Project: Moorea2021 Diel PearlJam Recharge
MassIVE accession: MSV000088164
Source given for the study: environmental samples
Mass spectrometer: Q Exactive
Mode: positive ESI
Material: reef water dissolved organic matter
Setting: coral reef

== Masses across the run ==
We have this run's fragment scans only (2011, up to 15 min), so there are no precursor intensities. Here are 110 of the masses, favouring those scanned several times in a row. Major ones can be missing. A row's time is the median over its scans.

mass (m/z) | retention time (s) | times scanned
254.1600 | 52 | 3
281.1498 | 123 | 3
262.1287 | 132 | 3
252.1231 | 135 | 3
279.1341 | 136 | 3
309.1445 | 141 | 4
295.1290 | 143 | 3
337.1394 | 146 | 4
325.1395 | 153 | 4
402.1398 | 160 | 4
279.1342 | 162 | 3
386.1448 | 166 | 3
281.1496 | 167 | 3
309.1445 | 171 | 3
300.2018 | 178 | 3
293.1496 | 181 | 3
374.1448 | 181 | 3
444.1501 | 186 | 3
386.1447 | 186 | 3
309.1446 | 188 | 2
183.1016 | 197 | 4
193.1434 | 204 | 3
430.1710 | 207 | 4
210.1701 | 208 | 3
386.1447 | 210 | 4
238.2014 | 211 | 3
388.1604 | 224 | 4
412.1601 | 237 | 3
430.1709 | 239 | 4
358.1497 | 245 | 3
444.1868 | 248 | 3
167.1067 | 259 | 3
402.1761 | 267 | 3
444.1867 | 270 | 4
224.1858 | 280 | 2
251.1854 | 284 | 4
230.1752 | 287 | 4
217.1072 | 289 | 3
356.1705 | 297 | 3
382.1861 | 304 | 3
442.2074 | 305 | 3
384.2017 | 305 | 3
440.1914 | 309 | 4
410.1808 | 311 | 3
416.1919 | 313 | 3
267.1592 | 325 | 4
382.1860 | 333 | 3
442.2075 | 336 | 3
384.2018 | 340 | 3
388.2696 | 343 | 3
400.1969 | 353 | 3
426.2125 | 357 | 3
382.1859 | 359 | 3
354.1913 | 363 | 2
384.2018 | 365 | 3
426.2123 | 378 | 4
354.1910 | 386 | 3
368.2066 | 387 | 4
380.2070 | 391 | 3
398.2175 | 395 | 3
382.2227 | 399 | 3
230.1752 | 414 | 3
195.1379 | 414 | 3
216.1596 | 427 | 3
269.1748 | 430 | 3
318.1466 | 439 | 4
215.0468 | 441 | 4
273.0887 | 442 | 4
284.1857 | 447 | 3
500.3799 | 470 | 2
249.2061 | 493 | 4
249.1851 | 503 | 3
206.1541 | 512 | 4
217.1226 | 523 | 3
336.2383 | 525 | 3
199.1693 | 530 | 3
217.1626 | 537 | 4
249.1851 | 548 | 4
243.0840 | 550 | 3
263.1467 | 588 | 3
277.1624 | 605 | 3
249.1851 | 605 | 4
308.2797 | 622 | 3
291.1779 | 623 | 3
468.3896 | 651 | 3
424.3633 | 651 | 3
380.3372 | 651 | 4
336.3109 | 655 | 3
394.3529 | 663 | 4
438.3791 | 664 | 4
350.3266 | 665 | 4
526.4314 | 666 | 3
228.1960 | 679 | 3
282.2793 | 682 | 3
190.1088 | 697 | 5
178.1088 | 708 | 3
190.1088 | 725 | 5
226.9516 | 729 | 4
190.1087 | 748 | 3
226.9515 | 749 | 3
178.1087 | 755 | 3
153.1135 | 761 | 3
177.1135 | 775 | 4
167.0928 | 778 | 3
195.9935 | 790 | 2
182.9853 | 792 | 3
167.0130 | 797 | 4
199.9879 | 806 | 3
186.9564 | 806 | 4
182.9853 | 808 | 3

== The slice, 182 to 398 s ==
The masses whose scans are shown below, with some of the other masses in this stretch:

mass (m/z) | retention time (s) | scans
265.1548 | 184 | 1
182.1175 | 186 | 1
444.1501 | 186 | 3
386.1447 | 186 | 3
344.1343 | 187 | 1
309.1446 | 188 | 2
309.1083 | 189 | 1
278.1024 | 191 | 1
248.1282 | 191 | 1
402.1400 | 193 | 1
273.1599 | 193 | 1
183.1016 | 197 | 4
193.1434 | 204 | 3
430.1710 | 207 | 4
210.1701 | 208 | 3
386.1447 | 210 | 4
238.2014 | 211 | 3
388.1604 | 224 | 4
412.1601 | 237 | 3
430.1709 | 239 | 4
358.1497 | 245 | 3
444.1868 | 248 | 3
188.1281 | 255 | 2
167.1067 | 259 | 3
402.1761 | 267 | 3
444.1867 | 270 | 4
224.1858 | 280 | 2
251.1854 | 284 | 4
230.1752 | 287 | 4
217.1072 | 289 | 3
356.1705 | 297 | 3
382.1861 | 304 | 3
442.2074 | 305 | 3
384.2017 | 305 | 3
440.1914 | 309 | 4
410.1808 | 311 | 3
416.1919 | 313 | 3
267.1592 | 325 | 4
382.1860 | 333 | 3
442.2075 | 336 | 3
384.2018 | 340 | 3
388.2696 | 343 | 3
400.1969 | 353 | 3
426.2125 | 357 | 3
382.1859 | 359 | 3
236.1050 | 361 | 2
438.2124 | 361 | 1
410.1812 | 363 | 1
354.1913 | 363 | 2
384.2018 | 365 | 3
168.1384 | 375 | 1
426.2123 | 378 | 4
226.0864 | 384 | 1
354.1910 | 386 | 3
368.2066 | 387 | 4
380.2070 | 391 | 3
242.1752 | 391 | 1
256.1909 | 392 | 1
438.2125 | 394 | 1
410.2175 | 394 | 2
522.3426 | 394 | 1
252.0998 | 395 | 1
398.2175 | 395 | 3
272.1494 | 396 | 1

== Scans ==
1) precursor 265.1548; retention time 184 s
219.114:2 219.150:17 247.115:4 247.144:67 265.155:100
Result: Ion C14H21N2O3+, likely [M+H]+ of C14H20N2O3; structure open.
Peak assignments: 265.155: precursor | 247.144: C14H19N2O2+ | 219.150: C13H19N2O+

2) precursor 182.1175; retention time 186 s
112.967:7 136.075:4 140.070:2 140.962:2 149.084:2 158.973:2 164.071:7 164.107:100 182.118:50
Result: Ion C10H16NO2+, likely [M+H]+ of C10H15NO2; structure open.
Peak assignments: 182.118: precursor | 164.107: C10H14NO+

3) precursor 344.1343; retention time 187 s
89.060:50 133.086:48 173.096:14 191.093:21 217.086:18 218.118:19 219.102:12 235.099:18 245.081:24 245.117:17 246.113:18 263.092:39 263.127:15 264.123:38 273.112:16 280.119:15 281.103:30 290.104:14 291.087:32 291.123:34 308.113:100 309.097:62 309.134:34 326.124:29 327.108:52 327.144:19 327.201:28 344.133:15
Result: Ion formula C15H22NO8+; adduct and structure open.
Peak assignments: 344.133: precursor | 327.108: C15H19O8+ | 326.124: C15H20NO7+ | 309.097: C15H17O7+ | 308.113: C15H18NO6+ | 291.087: C15H15O6+ | 281.103: C14H17O6+ | 280.119: C14H18NO5+ | 264.123: C14H18NO4+ | 263.092: C14H15O5+ | 246.113: C14H16NO3+ | 245.081: C14H13O4+ | 219.102: C13H15O3+ | 218.118: C13H16NO2+ | 217.086: C13H13O3+ | 173.096: C12H13O+ | 133.086: C6H13O3+ | 89.060: C4H9O2+

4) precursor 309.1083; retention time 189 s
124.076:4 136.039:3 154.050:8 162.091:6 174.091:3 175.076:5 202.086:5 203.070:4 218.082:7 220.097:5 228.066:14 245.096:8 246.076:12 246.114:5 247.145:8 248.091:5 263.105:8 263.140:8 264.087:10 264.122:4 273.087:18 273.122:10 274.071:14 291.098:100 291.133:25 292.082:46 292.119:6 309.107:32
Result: Ion formula probably C14H17N2O6+.
Peak assignments: 309.107: precursor | 292.082: C14H14NO6+ | 291.098: C14H15N2O5+ | 274.071: C14H12NO5+ | 273.087: C14H13N2O4+ | 264.087: C13H14NO5+ | 248.091: C13H14NO4+ | 246.076: C13H12NO4+ | 228.066: C13H10NO3+ | 220.097: C12H14NO3+ | 218.082: C12H12NO3+ | 202.086: C12H12NO2+ | 175.076: C11H11O2+ | 162.091: C10H12NO+ | 154.050: C7H8NO3+ | 124.076: C7H10NO+

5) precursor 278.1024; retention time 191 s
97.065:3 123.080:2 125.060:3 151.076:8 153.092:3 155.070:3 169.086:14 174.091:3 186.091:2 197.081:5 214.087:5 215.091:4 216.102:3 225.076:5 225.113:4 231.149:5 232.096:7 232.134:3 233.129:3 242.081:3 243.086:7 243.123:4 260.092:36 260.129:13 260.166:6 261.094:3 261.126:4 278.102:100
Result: Ion formula C14H16NO5+; adduct and structure open.
Peak assignments: 278.102: precursor | 260.092: C14H14NO4+ | 242.081: C14H12NO3+ | 232.096: C13H14NO3+ | 225.076: C11H13O5+ | 216.102: C13H14NO2+ | 214.087: C13H12NO2+ | 197.081: C10H13O4+ | 186.091: C12H12NO+ | 174.091: C11H12NO+ | 169.086: C9H13O3+ | 155.070: C8H11O3+ | 153.092: C9H13O2+ | 151.076: C9H11O2+ | 125.060: C7H9O2+ | 123.080: C8H11O+ | 97.065: C6H9O+

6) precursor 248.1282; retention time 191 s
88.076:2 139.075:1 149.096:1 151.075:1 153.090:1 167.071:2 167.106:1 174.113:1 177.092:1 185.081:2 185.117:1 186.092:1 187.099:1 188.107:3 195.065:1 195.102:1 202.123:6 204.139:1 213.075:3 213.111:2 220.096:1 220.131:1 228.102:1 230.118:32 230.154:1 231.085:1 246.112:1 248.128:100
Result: Ion formula C14H18NO3+; adduct and structure open.
Peak assignments: 248.128: precursor | 230.118: C14H16NO2+ | 202.123: C13H16NO+ | 195.102: C11H15O3+ | 188.107: C12H14NO+ | 167.106: C10H15O2+ | 167.071: C9H11O3+ | 88.076: C4H10NO+

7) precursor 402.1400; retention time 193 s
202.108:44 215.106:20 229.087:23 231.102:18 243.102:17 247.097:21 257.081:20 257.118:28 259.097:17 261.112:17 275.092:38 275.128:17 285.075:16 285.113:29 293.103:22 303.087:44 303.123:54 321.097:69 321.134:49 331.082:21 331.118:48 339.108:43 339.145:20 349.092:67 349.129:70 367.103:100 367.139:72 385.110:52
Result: Ion formula C17H24NO10+; adduct and structure open.
Peak assignments: 367.103: C17H19O9+ | 349.092: C17H17O8+ | 339.108: C16H19O8+ | 331.082: C17H15O7+ | 321.097: C16H17O7+ | 303.087: C16H15O6+ | 293.103: C15H17O6+ | 285.075: C16H13O5+ | 275.128: C16H19O4+ | 275.092: C15H15O5+ | 261.112: C15H17O4+ | 259.097: C15H15O4+ | 257.118: C16H17O3+ | 257.081: C15H13O4+ | 247.097: C14H15O4+ | 243.102: C15H15O3+ | 231.102: C14H15O3+ | 229.087: C14H13O3+ | 215.106: C14H15O2+ | 202.108: C9H16NO4+

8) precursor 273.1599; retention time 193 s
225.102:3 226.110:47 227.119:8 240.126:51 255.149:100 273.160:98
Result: Ion C16H21N2O2+, likely [M+H]+ of C16H20N2O2; structure open.
Peak assignments: 273.160: precursor | 255.149: C16H19N2O+ | 240.126: C15H16N2O+• | 227.119: C14H15N2O+ | 226.110: C14H14N2O+•

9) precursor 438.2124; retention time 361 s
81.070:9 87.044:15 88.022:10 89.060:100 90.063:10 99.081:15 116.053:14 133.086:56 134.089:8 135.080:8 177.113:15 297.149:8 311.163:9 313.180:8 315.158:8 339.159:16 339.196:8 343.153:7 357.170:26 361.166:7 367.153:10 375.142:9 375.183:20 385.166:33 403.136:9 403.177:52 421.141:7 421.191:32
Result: Ion C22H32NO8+, likely [M+NH4]+ of C22H28O8; structure open.
Peak assignments: 403.177: C22H27O7+ | 385.166: C22H25O6+ | 367.153: C22H23O5+ | 361.166: C20H25O6+ | 357.170: C21H25O5+ | 343.153: C20H23O5+ | 339.159: C21H23O4+ | 313.180: C20H25O3+ | 297.149: C19H21O3+ | 177.113: C8H17O4+ | 135.080: C9H11O+ | 133.086: C6H13O3+ | 99.081: C6H11O+ | 89.060: C4H9O2+ | 87.044: C4H7O2+ | 81.070: C6H9+

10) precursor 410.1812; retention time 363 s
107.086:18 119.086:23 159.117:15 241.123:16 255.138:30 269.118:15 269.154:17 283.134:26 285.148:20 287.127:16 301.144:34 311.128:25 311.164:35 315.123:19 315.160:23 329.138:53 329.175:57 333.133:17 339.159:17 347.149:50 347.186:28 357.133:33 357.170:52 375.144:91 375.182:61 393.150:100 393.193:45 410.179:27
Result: Ion C20H28NO8+, likely [M+NH4]+ of C20H24O8; structure open.
Peak assignments: 410.179: precursor | 375.144: C20H23O7+ | 357.133: C20H21O6+ | 347.149: C19H23O6+ | 333.133: C18H21O6+ | 329.138: C19H21O5+ | 315.160: C19H23O4+ | 315.123: C18H19O5+ | 311.128: C19H19O4+ | 301.144: C18H21O4+ | 285.148: C18H21O3+ | 283.134: C18H19O3+ | 269.154: C18H21O2+ | 269.118: C17H17O3+ | 255.138: C17H19O2+ | 241.123: C16H17O2+ | 159.117: C12H15+ | 119.086: C9H11+ | 107.086: C8H11+

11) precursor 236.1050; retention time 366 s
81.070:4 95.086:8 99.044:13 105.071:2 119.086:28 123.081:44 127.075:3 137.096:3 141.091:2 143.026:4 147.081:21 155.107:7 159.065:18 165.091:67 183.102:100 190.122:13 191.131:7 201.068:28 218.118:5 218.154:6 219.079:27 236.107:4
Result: Ion formula C10H19ClNO3+; adduct and structure open.
Peak assignments: 236.107: precursor | 219.079: C10H16ClO3+ | 201.068: C10H14ClO2+ | 155.107: C9H15O2+ | 123.081: C8H11O+ | 119.086: C9H11+ | 99.044: C5H7O2+ | 95.086: C7H11+ | 81.070: C6H9+

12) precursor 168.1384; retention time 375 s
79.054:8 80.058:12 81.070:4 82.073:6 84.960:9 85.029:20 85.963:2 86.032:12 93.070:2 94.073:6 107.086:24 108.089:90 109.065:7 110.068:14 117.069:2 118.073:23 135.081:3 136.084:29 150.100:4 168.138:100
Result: Ion formula probably C10H18NO+. Some main peaks are unassigned, so the spectrum may be mixed.

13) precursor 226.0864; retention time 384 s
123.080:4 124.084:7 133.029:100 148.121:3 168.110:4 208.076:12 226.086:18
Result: Ion formula probably C14H12NO2+. This spectrum alone may not be enough to confirm it.
Peak assignments: 226.086: precursor | 208.076: C14H10NO+ | 133.029: C8H5O2+

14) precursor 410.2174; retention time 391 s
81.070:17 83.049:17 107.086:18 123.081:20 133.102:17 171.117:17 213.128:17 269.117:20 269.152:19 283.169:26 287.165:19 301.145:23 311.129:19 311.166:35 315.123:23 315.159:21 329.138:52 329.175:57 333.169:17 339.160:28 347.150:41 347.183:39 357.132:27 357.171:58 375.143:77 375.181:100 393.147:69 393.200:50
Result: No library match. No confident formula. Mass differences fit H2O + NH3 to 375.181. Fragments with one fitting formula: 171.117 C13H15+, 133.102 C10H13+, 123.081 C8H11O+, 107.086 C8H11+, 83.049 C5H7O+, 81.070 C6H9+.

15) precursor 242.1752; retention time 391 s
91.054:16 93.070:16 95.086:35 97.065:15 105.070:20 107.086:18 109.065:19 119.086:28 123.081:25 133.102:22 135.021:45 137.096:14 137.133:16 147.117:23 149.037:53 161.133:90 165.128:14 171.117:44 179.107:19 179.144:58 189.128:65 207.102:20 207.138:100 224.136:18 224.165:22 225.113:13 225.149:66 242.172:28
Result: Ion formula C13H24NO3+; adduct and structure open.
Peak assignments: 225.149: C13H21O3+ | 224.165: C13H22NO2+ | 207.138: C13H19O2+ | 189.128: C13H17O+ | 179.144: C12H19O+ | 179.107: C11H15O2+ | 171.117: C13H15+ | 165.128: C11H17O+ | 161.133: C12H17+ | 147.117: C11H15+ | 137.133: C10H17+ | 137.096: C9H13O+ | 133.102: C10H13+ | 123.081: C8H11O+ | 119.086: C9H11+ | 109.065: C7H9O+ | 107.086: C8H11+ | 105.070: C8H9+ | 97.065: C6H9O+ | 95.086: C7H11+ | 93.070: C7H9+ | 91.054: C7H7+

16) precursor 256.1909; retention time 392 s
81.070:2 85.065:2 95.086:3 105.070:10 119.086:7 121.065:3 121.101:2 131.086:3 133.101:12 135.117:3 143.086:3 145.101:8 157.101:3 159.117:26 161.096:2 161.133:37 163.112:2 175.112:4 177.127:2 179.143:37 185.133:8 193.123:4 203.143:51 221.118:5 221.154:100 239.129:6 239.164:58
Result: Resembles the [M+NH4]+ spectrum of Oxandrolone (CC12COC(=O)CC1CCC1C2CCC2(C)C1CCC2(C)O, m/z 324.2533); the precursor differs by -C5H8. (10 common, 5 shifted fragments) So [M+NH4]+ of C14H22O3. The formula is firmer than the structure.
Peak assignments: 239.164: C14H23O3+ | 221.154: C14H21O2+ | 203.143: C14H19O+ | 185.133: C14H17+ | 161.133: C12H17+ | 159.117: C12H15+ | 135.117: C10H15+ | 133.101: C10H13+ | 121.101: C9H13+ | 119.086: C9H11+ | 105.070: C8H9+ | 95.086: C7H11+ | 81.070: C6H9+

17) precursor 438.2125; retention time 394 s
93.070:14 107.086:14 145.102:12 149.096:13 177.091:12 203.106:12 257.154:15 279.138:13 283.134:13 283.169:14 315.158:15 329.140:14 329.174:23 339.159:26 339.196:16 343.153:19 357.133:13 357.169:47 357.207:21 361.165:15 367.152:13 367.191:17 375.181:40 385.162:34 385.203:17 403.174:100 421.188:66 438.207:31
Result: Ion C22H32NO8+, likely [M+NH4]+ of C22H28O8; structure open.
Peak assignments: 403.174: C22H27O7+ | 375.181: C21H27O6+ | 361.165: C20H25O6+ | 357.169: C21H25O5+ | 357.133: C20H21O6+ | 339.159: C21H23O4+ | 329.174: C20H25O4+ | 283.169: C19H23O2+ | 279.138: C19H19O2+ | 257.154: C17H21O2+ | 203.106: C13H15O2+ | 177.091: C11H13O2+ | 149.096: C10H13O+ | 145.102: C11H13+ | 107.086: C8H11+ | 93.070: C7H9+

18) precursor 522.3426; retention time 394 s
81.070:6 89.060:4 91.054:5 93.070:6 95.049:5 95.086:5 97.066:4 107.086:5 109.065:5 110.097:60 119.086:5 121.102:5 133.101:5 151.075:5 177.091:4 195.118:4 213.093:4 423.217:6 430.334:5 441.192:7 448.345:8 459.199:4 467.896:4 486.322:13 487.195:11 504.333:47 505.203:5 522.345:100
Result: Ion formula C29H48NO7+; adduct and structure open.
Peak assignments: 522.345: precursor | 504.333: C29H46NO6+ | 486.322: C29H44NO5+ | 177.091: C11H13O2+ | 151.075: C9H11O2+ | 133.101: C10H13+ | 121.102: C9H13+ | 119.086: C9H11+ | 110.097: C7H12N+ | 109.065: C7H9O+ | 107.086: C8H11+ | 97.066: C6H9O+ | 95.086: C7H11+ | 95.049: C6H7O+ | 93.070: C7H9+ | 91.054: C7H7+ | 81.070: C6H9+

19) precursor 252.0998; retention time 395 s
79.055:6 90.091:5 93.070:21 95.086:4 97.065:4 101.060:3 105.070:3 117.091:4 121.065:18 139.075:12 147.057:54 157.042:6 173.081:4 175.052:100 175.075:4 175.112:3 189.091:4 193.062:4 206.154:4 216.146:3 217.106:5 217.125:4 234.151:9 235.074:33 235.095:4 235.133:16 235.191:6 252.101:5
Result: Ion C10H19ClNO4+, likely [M+NH4]+ of C10H15ClO4; structure open.
Peak assignments: 252.101: precursor | 235.074: C10H16ClO4+ | 193.062: C8H14ClO3+ | 175.052: C8H12ClO2+ | 157.042: C8H10ClO+ | 147.057: C7H12ClO+ | 139.075: C8H11O2+ | 121.065: C8H9O+ | 117.091: C6H13O2+ | 97.065: C6H9O+ | 93.070: C7H9+ | 79.055: C6H7+

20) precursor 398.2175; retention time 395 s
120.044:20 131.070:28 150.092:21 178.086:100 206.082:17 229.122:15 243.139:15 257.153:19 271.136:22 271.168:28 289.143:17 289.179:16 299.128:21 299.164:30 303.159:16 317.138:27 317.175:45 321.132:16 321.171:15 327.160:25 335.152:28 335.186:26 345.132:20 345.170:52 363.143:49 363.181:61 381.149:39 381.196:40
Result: Ion formula C20H32NO7+; adduct and structure open.
Peak assignments: 363.181: C20H27O6+ | 345.170: C20H25O5+ | 335.186: C19H27O5+ | 327.160: C20H23O4+ | 321.171: C18H25O5+ | 317.175: C19H25O4+ | 317.138: C18H21O5+ | 303.159: C18H23O4+ | 299.164: C19H23O3+ | 299.128: C18H19O4+ | 289.179: C18H25O3+ | 289.143: C17H21O4+ | 257.153: C17H21O2+ | 206.082: C11H12NO3+ | 178.086: C10H12NO2+ | 150.092: C9H12NO+ | 131.070: C6H11O3+

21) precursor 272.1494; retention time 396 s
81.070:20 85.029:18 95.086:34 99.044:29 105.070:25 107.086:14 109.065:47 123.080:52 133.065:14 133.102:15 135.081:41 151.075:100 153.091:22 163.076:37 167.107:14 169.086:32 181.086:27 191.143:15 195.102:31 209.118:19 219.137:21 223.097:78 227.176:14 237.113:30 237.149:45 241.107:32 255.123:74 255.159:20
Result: Ion C13H22NO5+, likely [M+NH4]+ of C13H18O5; structure open.
Peak assignments: 255.123: C13H19O5+ | 241.107: C12H17O5+ | 237.113: C13H17O4+ | 223.097: C12H15O4+ | 209.118: C12H17O3+ | 195.102: C11H15O3+ | 181.086: C10H13O3+ | 169.086: C9H13O3+ | 167.107: C10H15O2+ | 163.076: C10H11O2+ | 153.091: C9H13O2+ | 151.075: C9H11O2+ | 135.081: C9H11O+ | 133.102: C10H13+ | 133.065: C9H9O+ | 123.080: C8H11O+ | 109.065: C7H9O+ | 107.086: C8H11+ | 105.070: C8H9+ | 99.044: C5H7O2+ | 95.086: C7H11+ | 85.029: C4H5O2+ | 81.070: C6H9+

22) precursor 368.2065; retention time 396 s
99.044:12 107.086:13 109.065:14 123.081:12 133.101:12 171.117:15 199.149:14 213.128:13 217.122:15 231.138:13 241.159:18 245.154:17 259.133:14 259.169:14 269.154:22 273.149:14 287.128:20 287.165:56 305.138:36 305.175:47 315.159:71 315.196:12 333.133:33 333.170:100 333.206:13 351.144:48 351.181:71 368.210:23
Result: Ion C19H30NO6+, likely [M+NH4]+ of C19H26O6; structure open.
Peak assignments: 368.210: precursor | 351.181: C19H27O6+ | 333.170: C19H25O5+ | 315.159: C19H23O4+ | 305.175: C18H25O4+ | 305.138: C17H21O5+ | 287.165: C18H23O3+ | 287.128: C17H19O4+ | 273.149: C17H21O3+ | 269.154: C18H21O2+ | 259.169: C17H23O2+ | 259.133: C16H19O3+ | 245.154: C16H21O2+ | 241.159: C17H21O+ | 231.138: C15H19O2+ | 217.122: C14H17O2+ | 199.149: C15H19+ | 171.117: C13H15+ | 133.101: C10H13+ | 123.081: C8H11O+ | 109.065: C7H9O+ | 107.086: C8H11+ | 99.044: C5H7O2+

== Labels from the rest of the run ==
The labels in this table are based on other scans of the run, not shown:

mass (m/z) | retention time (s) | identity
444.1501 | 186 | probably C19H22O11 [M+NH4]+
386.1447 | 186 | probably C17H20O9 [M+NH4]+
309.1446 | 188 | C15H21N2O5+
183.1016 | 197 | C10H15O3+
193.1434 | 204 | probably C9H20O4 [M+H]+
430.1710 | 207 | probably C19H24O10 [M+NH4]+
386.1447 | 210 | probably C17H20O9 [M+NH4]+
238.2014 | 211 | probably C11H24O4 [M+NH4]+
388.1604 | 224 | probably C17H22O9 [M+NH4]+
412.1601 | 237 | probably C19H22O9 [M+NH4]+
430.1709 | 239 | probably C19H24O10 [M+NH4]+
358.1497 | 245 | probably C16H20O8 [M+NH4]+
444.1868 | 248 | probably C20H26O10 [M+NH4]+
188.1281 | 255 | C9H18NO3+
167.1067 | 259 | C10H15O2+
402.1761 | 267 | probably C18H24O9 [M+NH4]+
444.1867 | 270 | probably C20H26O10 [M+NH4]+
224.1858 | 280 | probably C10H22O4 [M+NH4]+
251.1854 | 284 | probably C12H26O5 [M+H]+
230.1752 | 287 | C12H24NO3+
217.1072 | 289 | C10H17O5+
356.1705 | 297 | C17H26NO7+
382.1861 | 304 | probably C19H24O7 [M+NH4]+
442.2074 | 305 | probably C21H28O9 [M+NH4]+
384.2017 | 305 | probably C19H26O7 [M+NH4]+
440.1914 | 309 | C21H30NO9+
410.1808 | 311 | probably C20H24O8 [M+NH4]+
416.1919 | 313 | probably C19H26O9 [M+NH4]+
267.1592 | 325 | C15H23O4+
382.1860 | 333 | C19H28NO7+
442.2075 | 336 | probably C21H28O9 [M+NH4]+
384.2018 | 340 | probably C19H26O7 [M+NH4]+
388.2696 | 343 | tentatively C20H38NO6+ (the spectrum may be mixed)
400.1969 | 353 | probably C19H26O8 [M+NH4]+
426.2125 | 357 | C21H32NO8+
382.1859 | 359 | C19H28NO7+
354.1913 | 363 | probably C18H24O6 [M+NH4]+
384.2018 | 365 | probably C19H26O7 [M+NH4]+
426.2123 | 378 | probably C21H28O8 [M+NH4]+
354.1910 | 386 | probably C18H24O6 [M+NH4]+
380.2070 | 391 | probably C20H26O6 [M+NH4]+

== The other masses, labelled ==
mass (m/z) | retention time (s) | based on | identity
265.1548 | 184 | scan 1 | probably C14H20N2O3 [M+H]+
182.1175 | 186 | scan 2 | probably C10H15NO2 [M+H]+
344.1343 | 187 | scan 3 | C15H22NO8+
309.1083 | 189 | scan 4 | tentatively C14H17N2O6+
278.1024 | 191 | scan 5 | C14H16NO5+
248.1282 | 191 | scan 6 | C14H18NO3+
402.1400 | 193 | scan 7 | C17H24NO10+
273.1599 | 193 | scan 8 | probably C16H20N2O2 [M+H]+
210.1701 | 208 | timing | probably [M+NH4]+ of the molecule that gives 193.1434 (C9H20O4)
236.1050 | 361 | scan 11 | C10H19ClNO3+
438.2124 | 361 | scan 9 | probably C22H28O8 [M+NH4]+
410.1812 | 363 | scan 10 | probably C20H24O8 [M+NH4]+
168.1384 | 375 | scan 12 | tentatively C10H18NO+ (the spectrum may be mixed)
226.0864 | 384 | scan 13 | tentatively C14H12NO2+
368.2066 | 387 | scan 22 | probably C19H26O6 [M+NH4]+
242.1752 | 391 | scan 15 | C13H24NO3+
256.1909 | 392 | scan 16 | probably C14H22O3 [M+NH4]+
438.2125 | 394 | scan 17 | probably C22H28O8 [M+NH4]+
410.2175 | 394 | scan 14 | not assigned
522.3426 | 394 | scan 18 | C29H48NO7+
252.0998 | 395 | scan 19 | probably C10H15ClO4 [M+NH4]+
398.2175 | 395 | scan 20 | C20H32NO7+
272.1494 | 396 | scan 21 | probably C13H18O5 [M+NH4]+

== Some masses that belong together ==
- At 204 s, 2 masses probably come from one molecule, C9H20O4: 193.1434 [M+H]+ and 210.1701 [M+NH4]+.